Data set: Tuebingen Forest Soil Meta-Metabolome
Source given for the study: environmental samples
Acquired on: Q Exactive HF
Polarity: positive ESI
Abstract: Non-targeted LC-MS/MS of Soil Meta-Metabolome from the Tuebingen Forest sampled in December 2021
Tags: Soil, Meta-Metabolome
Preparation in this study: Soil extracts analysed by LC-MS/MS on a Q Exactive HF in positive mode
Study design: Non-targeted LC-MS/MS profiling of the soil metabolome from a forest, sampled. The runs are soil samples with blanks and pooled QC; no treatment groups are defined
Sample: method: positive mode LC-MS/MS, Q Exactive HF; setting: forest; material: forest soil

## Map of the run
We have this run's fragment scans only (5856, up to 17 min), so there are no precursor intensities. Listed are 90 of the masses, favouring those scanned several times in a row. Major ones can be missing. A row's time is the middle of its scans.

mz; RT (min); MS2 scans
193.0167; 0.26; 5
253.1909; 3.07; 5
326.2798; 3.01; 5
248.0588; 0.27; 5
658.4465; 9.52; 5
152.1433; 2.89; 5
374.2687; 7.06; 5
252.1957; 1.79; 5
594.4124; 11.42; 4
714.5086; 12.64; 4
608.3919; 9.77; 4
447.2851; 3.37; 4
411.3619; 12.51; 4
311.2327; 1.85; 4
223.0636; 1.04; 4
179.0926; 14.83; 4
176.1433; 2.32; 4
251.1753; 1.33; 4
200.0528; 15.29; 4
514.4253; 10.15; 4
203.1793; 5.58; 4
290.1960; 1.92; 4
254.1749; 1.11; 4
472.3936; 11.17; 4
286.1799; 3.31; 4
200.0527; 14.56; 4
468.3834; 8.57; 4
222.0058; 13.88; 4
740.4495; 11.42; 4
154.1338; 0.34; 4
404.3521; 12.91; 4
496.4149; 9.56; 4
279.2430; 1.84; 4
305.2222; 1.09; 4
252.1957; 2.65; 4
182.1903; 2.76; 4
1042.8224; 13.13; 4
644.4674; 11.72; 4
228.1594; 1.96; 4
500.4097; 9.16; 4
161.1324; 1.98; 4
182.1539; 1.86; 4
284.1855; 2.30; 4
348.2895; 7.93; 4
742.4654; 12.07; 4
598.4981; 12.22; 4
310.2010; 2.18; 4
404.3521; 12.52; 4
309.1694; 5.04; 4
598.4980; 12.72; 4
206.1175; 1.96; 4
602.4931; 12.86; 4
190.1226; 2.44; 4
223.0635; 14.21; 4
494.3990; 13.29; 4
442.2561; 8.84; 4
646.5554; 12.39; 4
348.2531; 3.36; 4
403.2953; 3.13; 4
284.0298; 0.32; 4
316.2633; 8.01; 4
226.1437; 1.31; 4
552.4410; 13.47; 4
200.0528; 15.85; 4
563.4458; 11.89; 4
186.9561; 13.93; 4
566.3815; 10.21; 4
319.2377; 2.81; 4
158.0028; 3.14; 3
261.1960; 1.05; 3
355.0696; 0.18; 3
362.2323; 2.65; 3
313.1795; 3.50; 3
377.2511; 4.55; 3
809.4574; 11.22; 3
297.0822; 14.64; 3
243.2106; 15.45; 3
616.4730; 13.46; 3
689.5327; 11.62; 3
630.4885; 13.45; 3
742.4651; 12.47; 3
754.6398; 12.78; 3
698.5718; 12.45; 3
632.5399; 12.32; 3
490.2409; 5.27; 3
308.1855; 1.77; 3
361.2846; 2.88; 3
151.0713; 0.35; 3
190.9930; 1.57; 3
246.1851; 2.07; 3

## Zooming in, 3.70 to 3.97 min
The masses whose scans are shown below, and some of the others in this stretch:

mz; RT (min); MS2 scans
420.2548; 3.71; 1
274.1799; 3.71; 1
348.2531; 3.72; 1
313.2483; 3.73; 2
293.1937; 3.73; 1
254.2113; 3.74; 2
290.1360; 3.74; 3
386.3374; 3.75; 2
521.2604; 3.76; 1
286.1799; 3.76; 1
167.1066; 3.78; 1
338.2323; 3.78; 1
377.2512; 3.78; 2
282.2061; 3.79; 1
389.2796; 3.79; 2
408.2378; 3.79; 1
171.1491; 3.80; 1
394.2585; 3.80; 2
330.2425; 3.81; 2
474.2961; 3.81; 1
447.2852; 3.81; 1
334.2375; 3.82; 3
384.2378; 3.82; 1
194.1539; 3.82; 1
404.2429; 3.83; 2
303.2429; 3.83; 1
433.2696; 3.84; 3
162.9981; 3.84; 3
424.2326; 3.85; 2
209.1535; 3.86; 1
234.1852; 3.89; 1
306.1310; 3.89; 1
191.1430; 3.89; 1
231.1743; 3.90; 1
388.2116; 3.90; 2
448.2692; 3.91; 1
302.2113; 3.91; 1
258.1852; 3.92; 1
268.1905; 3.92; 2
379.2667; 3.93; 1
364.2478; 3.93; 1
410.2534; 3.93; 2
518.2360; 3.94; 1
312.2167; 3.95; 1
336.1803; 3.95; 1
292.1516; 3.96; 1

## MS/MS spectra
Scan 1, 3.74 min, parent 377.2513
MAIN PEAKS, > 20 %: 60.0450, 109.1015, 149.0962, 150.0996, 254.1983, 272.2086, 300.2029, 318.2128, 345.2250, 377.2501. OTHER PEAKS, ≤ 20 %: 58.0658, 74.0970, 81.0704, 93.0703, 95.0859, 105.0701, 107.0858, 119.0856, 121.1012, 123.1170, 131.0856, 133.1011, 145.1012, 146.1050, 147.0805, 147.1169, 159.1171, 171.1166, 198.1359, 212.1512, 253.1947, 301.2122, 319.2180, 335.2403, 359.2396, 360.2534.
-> The ion is C22H34NO4+. The selected precursor is its M+1 isotope peak.

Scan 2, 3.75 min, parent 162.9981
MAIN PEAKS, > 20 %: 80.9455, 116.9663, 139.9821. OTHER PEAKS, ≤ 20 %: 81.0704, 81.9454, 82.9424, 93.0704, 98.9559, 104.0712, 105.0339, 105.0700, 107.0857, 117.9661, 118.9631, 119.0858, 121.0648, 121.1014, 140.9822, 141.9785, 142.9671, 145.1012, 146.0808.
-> Reads as inorganic or metal-containing ion.

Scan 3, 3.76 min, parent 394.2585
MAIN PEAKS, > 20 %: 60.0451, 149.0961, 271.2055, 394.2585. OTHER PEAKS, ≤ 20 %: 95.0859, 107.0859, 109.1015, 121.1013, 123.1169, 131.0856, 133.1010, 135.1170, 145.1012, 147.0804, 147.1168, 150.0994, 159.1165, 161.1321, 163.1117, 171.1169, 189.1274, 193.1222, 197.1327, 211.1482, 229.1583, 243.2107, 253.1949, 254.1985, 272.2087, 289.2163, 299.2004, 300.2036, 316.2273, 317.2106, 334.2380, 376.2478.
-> The ion is C22H36NO5+. Class: Prenol lipids.
Peak assignments:
- 60.0451 C2H6NO+
- 95.0859 C7H11+
- 107.0859 C8H11+
- 109.1015 C8H13+
- 147.0804 C10H11O+
- 149.0961 C10H13O+
- 163.1117 C11H15O+
- 189.1274 C13H17O+
- 193.1222 C12H17O2+
- 197.1327 C15H17+
- 211.1482 C16H19+
- 229.1583 C16H21O+ loss of C6H15NO4
- 243.2107 C18H27+ loss of C4H9NO5
- 253.1949 C19H25+
- 271.2055 C19H27O+ loss of C3H9NO4
- 289.2163 C19H29O2+ loss of C3H7NO3
- 299.2004 C20H27O2+
- 316.2273 C20H30NO2+ loss of C2H6O3
- 317.2106 C20H29O3+ loss of C2H7NO2
- 334.2380 C20H32NO3+ loss of C2H4O2
- 376.2478 C22H34NO4+ loss of H2O
- 394.2585 C22H36NO5+ precursor

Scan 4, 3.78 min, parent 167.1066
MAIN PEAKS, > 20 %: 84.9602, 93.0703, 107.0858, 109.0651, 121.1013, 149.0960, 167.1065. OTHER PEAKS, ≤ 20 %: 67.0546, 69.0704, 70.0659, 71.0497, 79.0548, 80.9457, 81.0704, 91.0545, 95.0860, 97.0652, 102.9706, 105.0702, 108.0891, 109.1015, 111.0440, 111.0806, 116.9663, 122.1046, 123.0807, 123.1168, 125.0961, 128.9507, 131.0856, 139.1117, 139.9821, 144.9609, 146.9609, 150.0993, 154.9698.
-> The ion is C10H15O2+.
Peak assignments:
- 71.0497 C4H7O+ loss of C6H8O
- 79.0548 C6H7+ loss of C4H8O2
- 81.0704 C6H9+ loss of C4H6O2
- 91.0545 C7H7+ loss of C3H8O2
- 93.0703 C7H9+ loss of C3H6O2
- 95.0860 C7H11+ loss of C3H4O2
- 105.0702 C8H9+ loss of C2H6O2
- 107.0858 C8H11+ loss of C2H4O2
- 109.0651 C7H9O+ loss of C3H6O
- 139.1117 C9H15O+ loss of CO
- 149.0960 C10H13O+ loss of H2O
- 167.1065 C10H15O2+ precursor

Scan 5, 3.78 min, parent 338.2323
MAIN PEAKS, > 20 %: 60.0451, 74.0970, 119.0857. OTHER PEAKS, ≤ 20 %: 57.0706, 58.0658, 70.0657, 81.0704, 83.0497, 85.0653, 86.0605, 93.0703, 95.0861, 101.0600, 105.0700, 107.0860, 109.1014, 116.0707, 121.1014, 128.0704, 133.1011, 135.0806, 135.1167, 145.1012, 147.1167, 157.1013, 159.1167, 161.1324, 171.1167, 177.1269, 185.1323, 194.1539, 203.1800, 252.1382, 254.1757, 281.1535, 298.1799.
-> The ion is C19H32NO4+.
Peak assignments:
- 57.0706 C4H9+
- 58.0658 C3H8N+
- 60.0451 C2H6NO+
- 70.0657 C4H8N+
- 74.0970 C4H12N+
- 81.0704 C6H9+
- 83.0497 C5H7O+
- 85.0653 C5H9O+
- 86.0605 C4H8NO+
- 93.0703 C7H9+
- 95.0861 C7H11+
- 101.0600 C5H9O2+
- 105.0700 C8H9+
- 107.0860 C8H11+
- 109.1014 C8H13+
- 116.0707 C5H10NO2+
- 119.0857 C9H11+
- 128.0704 C6H10NO2+
- 135.0806 C9H11O+
- 177.1269 C12H17O+ loss of C7H15NO3
- 194.1539 C12H20NO+ loss of C7H12O3
- 203.1800 C15H23+ loss of C4H9NO4
- 254.1757 C14H24NO3+ loss of C5H8O

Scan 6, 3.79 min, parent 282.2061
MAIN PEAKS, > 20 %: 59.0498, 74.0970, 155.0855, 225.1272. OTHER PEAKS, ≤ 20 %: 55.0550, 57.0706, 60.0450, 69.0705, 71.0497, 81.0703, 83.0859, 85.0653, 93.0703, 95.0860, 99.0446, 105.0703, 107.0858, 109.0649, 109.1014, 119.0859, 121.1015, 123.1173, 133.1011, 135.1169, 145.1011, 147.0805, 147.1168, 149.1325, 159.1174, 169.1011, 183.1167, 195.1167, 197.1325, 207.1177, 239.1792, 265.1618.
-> The ion is C16H28NO3+.
Peak assignments:
- 55.0550 C4H7+
- 57.0706 C4H9+
- 59.0498 C3H7O+
- 69.0705 C5H9+
- 71.0497 C4H7O+
- 81.0703 C6H9+
- 83.0859 C6H11+ loss of C10H17NO3
- 85.0653 C5H9O+ loss of C11H19NO2
- 93.0703 C7H9+ loss of C9H19NO3
- 95.0860 C7H11+ loss of C9H17NO3
- 99.0446 C5H7O2+ loss of C11H21NO
- 105.0703 C8H9+ loss of C8H19NO3
- 107.0858 C8H11+ loss of C8H17NO3
- 109.0649 C7H9O+ loss of C9H19NO2
- 109.1014 C8H13+ loss of C8H15NO3
- 119.0859 C9H11+ loss of C7H17NO3
- 147.0805 C10H11O+
- 155.0855 C12H11+
- 169.1011 C13H13+
- 183.1167 C14H15+
- 197.1325 C15H17+

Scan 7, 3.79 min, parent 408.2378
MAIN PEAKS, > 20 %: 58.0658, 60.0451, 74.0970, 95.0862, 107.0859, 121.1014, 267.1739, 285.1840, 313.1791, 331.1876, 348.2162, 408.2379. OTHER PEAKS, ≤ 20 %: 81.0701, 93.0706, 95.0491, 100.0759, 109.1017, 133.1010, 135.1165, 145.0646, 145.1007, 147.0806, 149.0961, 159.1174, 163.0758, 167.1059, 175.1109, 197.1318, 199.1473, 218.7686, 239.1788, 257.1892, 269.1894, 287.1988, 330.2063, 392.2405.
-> Ion formula probably C22H34NO6+.
Peak assignments:
- 58.0658 C3H8N+
- 60.0451 C2H6NO+
- 74.0970 C4H12N+
- 81.0701 C6H9+
- 93.0706 C7H9+
- 95.0491 C6H7O+
- 95.0862 C7H11+
- 100.0759 C5H10NO+
- 107.0859 C8H11+
- 109.1017 C8H13+
- 145.0646 C10H9O+
- 147.0806 C10H11O+
- 149.0961 C10H13O+
- 163.0758 C10H11O2+
- 167.1059 C10H15O2+
- 197.1318 C15H17+
- 239.1788 C18H23+ loss of C4H11NO6
- 267.1739 C19H23O+
- 269.1894 C19H25O+ loss of C3H9NO5
- 330.2063 C20H28NO3+ loss of C2H6O3
- 408.2379 C22H34NO6+ precursor

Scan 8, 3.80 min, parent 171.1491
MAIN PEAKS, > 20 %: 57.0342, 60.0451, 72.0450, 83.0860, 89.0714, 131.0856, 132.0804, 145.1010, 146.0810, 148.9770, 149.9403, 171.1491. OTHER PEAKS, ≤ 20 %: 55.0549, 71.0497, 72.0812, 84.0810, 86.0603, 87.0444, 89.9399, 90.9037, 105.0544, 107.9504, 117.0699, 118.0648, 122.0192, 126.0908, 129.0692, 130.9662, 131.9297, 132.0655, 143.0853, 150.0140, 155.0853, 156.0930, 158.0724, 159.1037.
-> Likely formula C9H18N2O ([M+H]+, ion C9H19N2O+).
Peak assignments:
- 55.0549 C4H7+ loss of C5H12N2O
- 57.0342 C3H5O+ loss of C6H14N2
- 60.0451 C2H6NO+ loss of C7H13N
- 71.0497 C4H7O+ loss of C5H12N2
- 72.0450 C3H6NO+ loss of C6H13N
- 72.0812 C4H10N+ loss of C5H9NO
- 83.0860 C6H11+ loss of C3H8N2O
- 84.0810 C5H10N+ loss of C4H9NO
- 86.0603 C4H8NO+ loss of C5H11N
- 89.0714 C3H9N2O+ loss of C6H10
- 126.0908 C7H12NO+ loss of C2H7N
- 171.1491 C9H19N2O+ precursor

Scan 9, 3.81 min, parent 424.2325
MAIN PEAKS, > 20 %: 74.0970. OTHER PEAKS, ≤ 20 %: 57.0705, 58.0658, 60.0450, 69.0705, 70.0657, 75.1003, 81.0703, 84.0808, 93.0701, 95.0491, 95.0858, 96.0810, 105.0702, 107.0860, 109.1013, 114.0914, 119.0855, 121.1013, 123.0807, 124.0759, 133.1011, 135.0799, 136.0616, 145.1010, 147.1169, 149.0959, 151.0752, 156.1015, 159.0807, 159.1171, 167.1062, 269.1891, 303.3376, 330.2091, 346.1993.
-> Ion formula probably C22H34NO7+.
Peak assignments:
- 57.0705 C4H9+
- 69.0705 C5H9+
- 81.0703 C6H9+
- 93.0701 C7H9+
- 95.0491 C6H7O+
- 95.0858 C7H11+
- 105.0702 C8H9+
- 107.0860 C8H11+
- 109.1013 C8H13+
- 119.0855 C9H11+
- 123.0807 C8H11O+
- 135.0799 C9H11O+
- 149.0959 C10H13O+
- 151.0752 C9H11O2+
- 156.1015 C8H14NO2+
- 159.0807 C11H11O+
- 167.1062 C10H15O2+

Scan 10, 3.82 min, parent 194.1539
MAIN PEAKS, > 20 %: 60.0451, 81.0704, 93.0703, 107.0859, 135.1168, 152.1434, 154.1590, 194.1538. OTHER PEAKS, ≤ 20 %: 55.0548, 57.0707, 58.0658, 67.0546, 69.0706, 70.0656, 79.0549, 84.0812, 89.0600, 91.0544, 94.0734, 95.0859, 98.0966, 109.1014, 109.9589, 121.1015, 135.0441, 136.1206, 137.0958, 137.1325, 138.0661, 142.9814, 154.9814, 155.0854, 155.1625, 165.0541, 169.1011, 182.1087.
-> Likely formula C12H19NO ([M+H]+, ion C12H20NO+).
Ranked candidates for C12H19NO [M+H]+:
- N-(4,7,7-trimethyl-3-bicyclo[4.1.0]hept-4-enyl)acetamide, CC(=O)NC1CC2C(C=C1C)C2(C)C (10%)
- N-(4,6,6-trimethyl-2-bicyclo[3.1.1]hept-3-enyl)acetamide, CC(=O)NC1C=C(C)C2CC1C2(C)C (5%)
- 2-carene-8-acetamide, CC(=O)NCC1(C)C2C=C(C)CCC21 (4%)
- C=C(C)C1CCC(C)=C(NC(C)=O)C1 (in silico) (3%)
- something else (78%)
Peak assignments:
- 57.0707 C4H9+ loss of C8H11NO
- 58.0658 C3H8N+ loss of C9H12O
- 60.0451 C2H6NO+ loss of C10H14
- 67.0546 C5H7+ loss of C7H13NO
- 69.0706 C5H9+ loss of C7H11NO
- 70.0656 C4H8N+ loss of C8H12O
- 79.0549 C6H7+ loss of C6H13NO
- 81.0704 C6H9+ loss of C6H11NO
- 84.0812 C5H10N+ loss of C7H10O
- 93.0703 C7H9+ loss of C5H11NO
- 95.0859 C7H11+ loss of C5H9NO
- 107.0859 C8H11+ loss of C4H9NO
- 109.1014 C8H13+ loss of C4H7NO
- 137.0958 C9H13O+ loss of C3H7N
- 137.1325 C10H17+ loss of C2H3NO
- 152.1434 C10H18N+ loss of C2H2O
- 194.1538 C12H20NO+ precursor

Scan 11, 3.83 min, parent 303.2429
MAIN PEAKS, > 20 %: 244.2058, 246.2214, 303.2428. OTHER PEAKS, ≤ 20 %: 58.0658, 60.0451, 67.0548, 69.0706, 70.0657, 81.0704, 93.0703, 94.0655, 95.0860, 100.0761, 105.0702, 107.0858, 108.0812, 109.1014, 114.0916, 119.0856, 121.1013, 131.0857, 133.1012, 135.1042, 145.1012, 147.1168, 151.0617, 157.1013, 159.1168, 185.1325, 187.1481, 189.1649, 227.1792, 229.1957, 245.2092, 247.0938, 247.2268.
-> Fragments with one fitting formula: 119.0856 C9H11+, 109.1014 C8H13+, 105.0702 C8H9+. Formula candidates: C19H31N2O+, score 0.42.

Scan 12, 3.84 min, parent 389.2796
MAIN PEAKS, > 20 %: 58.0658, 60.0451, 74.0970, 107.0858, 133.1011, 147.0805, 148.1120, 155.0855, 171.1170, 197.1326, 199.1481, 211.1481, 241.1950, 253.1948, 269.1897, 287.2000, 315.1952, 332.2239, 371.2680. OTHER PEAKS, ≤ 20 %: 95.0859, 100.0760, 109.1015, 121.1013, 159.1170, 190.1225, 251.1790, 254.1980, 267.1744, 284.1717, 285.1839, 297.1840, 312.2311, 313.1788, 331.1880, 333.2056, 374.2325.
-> The ion is C23H37N2O3+. Another ion of the same compound would help confirm this.
Peak assignments:
- 58.0658 C3H8N+
- 60.0451 C2H6NO+
- 74.0970 C4H12N+
- 95.0859 C7H11+
- 100.0760 C5H10NO+
- 107.0858 C8H11+
- 109.1015 C8H13+
- 147.0805 C10H11O+
- 148.1120 C10H14N+
- 155.0855 C12H11+
- 190.1225 C12H16NO+ loss of C11H21NO2
- 197.1326 C15H17+ loss of C8H20N2O3
- 199.1481 C15H19+ loss of C8H18N2O3
- 211.1481 C16H19+ loss of C7H18N2O3
- 241.1950 C18H25+ loss of C5H12N2O3
- 253.1948 C19H25+ loss of C4H12N2O3
- 269.1897 C19H25O+ loss of C4H12N2O2
- 287.2000 C19H27O2+ loss of C4H10N2O
- 315.1952 C20H27O3+ loss of C3H10N2

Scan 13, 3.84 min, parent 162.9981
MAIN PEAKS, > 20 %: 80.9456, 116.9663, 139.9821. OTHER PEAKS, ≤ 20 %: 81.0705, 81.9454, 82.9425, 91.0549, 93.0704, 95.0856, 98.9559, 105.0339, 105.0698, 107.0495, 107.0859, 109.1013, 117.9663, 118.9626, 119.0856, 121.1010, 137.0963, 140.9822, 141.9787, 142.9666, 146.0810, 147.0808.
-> Reads as inorganic or metal-containing ion.

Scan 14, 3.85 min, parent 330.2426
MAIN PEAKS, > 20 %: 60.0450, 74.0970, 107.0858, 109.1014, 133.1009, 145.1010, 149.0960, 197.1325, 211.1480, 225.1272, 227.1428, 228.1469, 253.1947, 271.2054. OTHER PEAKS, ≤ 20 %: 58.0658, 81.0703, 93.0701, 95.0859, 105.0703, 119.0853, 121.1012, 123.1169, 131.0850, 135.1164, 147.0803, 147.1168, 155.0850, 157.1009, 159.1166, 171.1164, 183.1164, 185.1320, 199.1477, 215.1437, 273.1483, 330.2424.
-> Ion formula probably C21H32NO2+.
Peak assignments:
- 58.0658 C3H8N+
- 60.0450 C2H6NO+
- 74.0970 C4H12N+
- 81.0703 C6H9+
- 93.0701 C7H9+
- 95.0859 C7H11+
- 105.0703 C8H9+
- 107.0858 C8H11+
- 109.1014 C8H13+
- 119.0853 C9H11+
- 147.0803 C10H11O+ loss of C11H21NO
- 149.0960 C10H13O+ loss of C11H19NO
- 155.0850 C12H11+ loss of C9H21NO2
- 183.1164 C14H15+ loss of C7H17NO2
- 197.1325 C15H17+ loss of C6H15NO2
- 199.1477 C15H19+ loss of C6H13NO2
- 211.1480 C16H19+ loss of C5H13NO2
- 215.1437 C15H19O+ loss of C6H13NO
- 227.1428 C16H19O+ loss of C5H13NO
- 253.1947 C19H25+ loss of C2H7NO2
- 271.2054 C19H27O+ loss of C2H5NO
- 330.2424 C21H32NO2+ precursor

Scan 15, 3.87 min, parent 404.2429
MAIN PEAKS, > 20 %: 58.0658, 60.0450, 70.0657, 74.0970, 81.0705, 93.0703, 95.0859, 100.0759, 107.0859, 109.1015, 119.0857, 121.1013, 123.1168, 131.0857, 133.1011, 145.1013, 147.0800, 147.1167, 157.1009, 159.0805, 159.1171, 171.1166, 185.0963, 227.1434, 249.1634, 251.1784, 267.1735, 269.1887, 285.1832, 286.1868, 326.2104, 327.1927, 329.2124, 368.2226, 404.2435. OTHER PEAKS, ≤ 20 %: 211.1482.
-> The ion is C23H34NO5+.
Peak assignments:
- 81.0705 C6H9+
- 93.0703 C7H9+
- 95.0859 C7H11+
- 107.0859 C8H11+
- 109.1015 C8H13+
- 119.0857 C9H11+
- 147.0800 C10H11O+
- 159.0805 C11H11O+
- 185.0963 C13H13O+
- 211.1482 C16H19+ loss of C7H15NO5
- 227.1434 C16H19O+ loss of C7H15NO4
- 329.2124 C21H29O3+ loss of C2H5NO2
- 368.2226 C23H30NO3+ loss of 2 H2O
- 404.2435 C23H34NO5+ precursor

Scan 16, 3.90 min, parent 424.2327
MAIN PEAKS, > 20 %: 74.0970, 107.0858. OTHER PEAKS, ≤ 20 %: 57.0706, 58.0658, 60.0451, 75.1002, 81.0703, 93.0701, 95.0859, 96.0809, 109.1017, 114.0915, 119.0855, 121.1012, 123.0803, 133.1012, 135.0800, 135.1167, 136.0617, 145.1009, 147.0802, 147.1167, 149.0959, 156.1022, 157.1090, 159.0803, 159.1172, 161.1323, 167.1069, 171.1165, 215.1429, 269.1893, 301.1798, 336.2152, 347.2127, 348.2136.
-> Ion formula probably C22H34NO7+. Another ion of the same compound would help confirm this.
Peak assignments:
- 57.0706 C4H9+
- 58.0658 C3H8N+
- 60.0451 C2H6NO+
- 74.0970 C4H12N+
- 81.0703 C6H9+
- 93.0701 C7H9+
- 95.0859 C7H11+
- 96.0809 C6H10N+
- 107.0858 C8H11+
- 109.1017 C8H13+
- 114.0915 C6H12NO+
- 119.0855 C9H11+
- 123.0803 C8H11O+
- 135.0800 C9H11O+
- 147.0802 C10H11O+
- 149.0959 C10H13O+
- 156.1022 C8H14NO2+
- 159.0803 C11H11O+
- 167.1069 C10H15O2+
- 215.1429 C15H19O+
- 269.1893 C19H25O+ loss of C3H9NO6
- 301.1798 C19H25O3+ loss of C3H9NO4

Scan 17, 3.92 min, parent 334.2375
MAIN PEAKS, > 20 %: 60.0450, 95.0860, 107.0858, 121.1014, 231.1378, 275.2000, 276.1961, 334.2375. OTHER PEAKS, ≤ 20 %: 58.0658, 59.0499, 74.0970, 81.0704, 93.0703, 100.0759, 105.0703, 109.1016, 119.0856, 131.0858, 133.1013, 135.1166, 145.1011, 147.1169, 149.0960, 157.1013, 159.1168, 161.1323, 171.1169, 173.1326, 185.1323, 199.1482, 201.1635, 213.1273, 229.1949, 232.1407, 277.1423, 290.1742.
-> The ion is C20H32NO3+.
Peak assignments:
- 58.0658 C3H8N+
- 59.0499 C3H7O+
- 60.0450 C2H6NO+
- 74.0970 C4H12N+
- 81.0704 C6H9+
- 93.0703 C7H9+
- 95.0860 C7H11+
- 100.0759 C5H10NO+
- 105.0703 C8H9+
- 107.0858 C8H11+
- 109.1016 C8H13+
- 119.0856 C9H11+
- 149.0960 C10H13O+ loss of C10H19NO2
- 199.1482 C15H19+ loss of C5H13NO3
- 201.1635 C15H21+ loss of C5H11NO3
- 229.1949 C17H25+ loss of C3H7NO3
- 231.1378 C15H19O2+ loss of C5H13NO
- 275.2000 C18H27O2+ loss of C2H5NO
- 276.1961 C17H26NO2+ loss of C3H6O
- 334.2375 C20H32NO3+ precursor

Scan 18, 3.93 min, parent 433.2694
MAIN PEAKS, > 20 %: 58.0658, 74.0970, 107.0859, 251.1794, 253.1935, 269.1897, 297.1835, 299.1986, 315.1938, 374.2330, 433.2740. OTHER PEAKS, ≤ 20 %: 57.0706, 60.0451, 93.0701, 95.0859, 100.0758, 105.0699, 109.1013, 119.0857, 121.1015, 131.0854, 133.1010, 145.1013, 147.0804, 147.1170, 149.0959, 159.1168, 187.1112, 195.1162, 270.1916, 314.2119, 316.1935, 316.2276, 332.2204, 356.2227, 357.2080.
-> The ion is C24H37N2O5+. Another ion of the same compound would help confirm this.
Peak assignments:
- 57.0706 C4H9+
- 58.0658 C3H8N+
- 60.0451 C2H6NO+
- 74.0970 C4H12N+
- 93.0701 C7H9+
- 95.0859 C7H11+
- 100.0758 C5H10NO+
- 105.0699 C8H9+
- 107.0859 C8H11+
- 109.1013 C8H13+
- 119.0857 C9H11+
- 147.0804 C10H11O+
- 149.0959 C10H13O+
- 187.1112 C13H15O+
- 195.1162 C15H15+
- 251.1794 C19H23+ loss of C5H14N2O5
- 269.1897 C19H25O+ loss of C5H12N2O4
- 314.2119 C20H28NO2+ loss of C4H9NO3
- 316.1935 C22H24N2+•
- 316.2276 C20H30NO2+ loss of C4H7NO3
- 356.2227 C22H30NO3+ loss of C2H7NO2
- 374.2330 C22H32NO4+ loss of C2H5NO
- 433.2740 C24H37N2O5+ precursor

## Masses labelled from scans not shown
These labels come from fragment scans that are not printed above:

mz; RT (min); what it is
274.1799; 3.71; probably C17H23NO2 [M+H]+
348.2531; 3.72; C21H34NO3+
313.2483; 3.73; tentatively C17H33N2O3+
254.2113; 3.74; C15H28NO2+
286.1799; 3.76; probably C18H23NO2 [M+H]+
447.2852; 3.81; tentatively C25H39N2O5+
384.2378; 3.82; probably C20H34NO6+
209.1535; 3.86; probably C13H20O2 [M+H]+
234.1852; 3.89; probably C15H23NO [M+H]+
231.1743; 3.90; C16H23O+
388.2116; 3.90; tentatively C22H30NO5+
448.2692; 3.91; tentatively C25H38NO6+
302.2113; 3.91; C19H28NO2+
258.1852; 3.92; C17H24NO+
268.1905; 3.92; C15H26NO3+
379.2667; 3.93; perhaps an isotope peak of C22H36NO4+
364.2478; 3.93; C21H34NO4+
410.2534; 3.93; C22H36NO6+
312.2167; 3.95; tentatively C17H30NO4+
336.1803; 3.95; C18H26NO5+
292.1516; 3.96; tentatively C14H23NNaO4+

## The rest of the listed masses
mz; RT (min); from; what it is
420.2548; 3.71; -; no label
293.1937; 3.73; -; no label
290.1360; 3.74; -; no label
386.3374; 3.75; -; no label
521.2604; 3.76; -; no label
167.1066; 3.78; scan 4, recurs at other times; C10H15O2+ (perhaps background, or a peak's tail)
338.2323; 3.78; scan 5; C19H32NO4+
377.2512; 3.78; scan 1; perhaps an isotope peak of C22H34NO4+
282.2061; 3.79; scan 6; C16H28NO3+
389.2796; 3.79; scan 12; probably C23H37N2O3+
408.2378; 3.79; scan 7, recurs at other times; tentatively C22H34NO6+ (perhaps background, or a peak's tail)
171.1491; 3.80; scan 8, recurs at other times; probably C9H18N2O [M+H]+ (perhaps background, or a peak's tail)
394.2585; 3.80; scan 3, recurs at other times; C22H36NO5+ (perhaps background, or a peak's tail)
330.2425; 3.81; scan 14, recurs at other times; tentatively C21H32NO2+ (perhaps background, or a peak's tail)
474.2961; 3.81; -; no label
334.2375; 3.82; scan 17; C20H32NO3+
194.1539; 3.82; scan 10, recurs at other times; probably C12H19NO [M+H]+ (perhaps background, or a peak's tail)
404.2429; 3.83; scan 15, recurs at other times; C23H34NO5+ (perhaps background, or a peak's tail)
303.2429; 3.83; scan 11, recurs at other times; no label (perhaps background, or a peak's tail)
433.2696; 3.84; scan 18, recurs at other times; probably C24H37N2O5+ (perhaps background, or a peak's tail)
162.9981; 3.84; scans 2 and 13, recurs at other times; probably an inorganic or metal-containing ion (perhaps background, or a peak's tail)
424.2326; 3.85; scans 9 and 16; tentatively C22H34NO7+
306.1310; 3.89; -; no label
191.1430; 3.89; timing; probably [M+H-H2O]+ of the molecule that gives 209.1535 (C13H20O2)
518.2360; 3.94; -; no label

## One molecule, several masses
- At 3.86 min, 2 masses probably come from one molecule, C13H20O2: 209.1535 [M+H]+ and 191.1430 [M+H-H2O]+.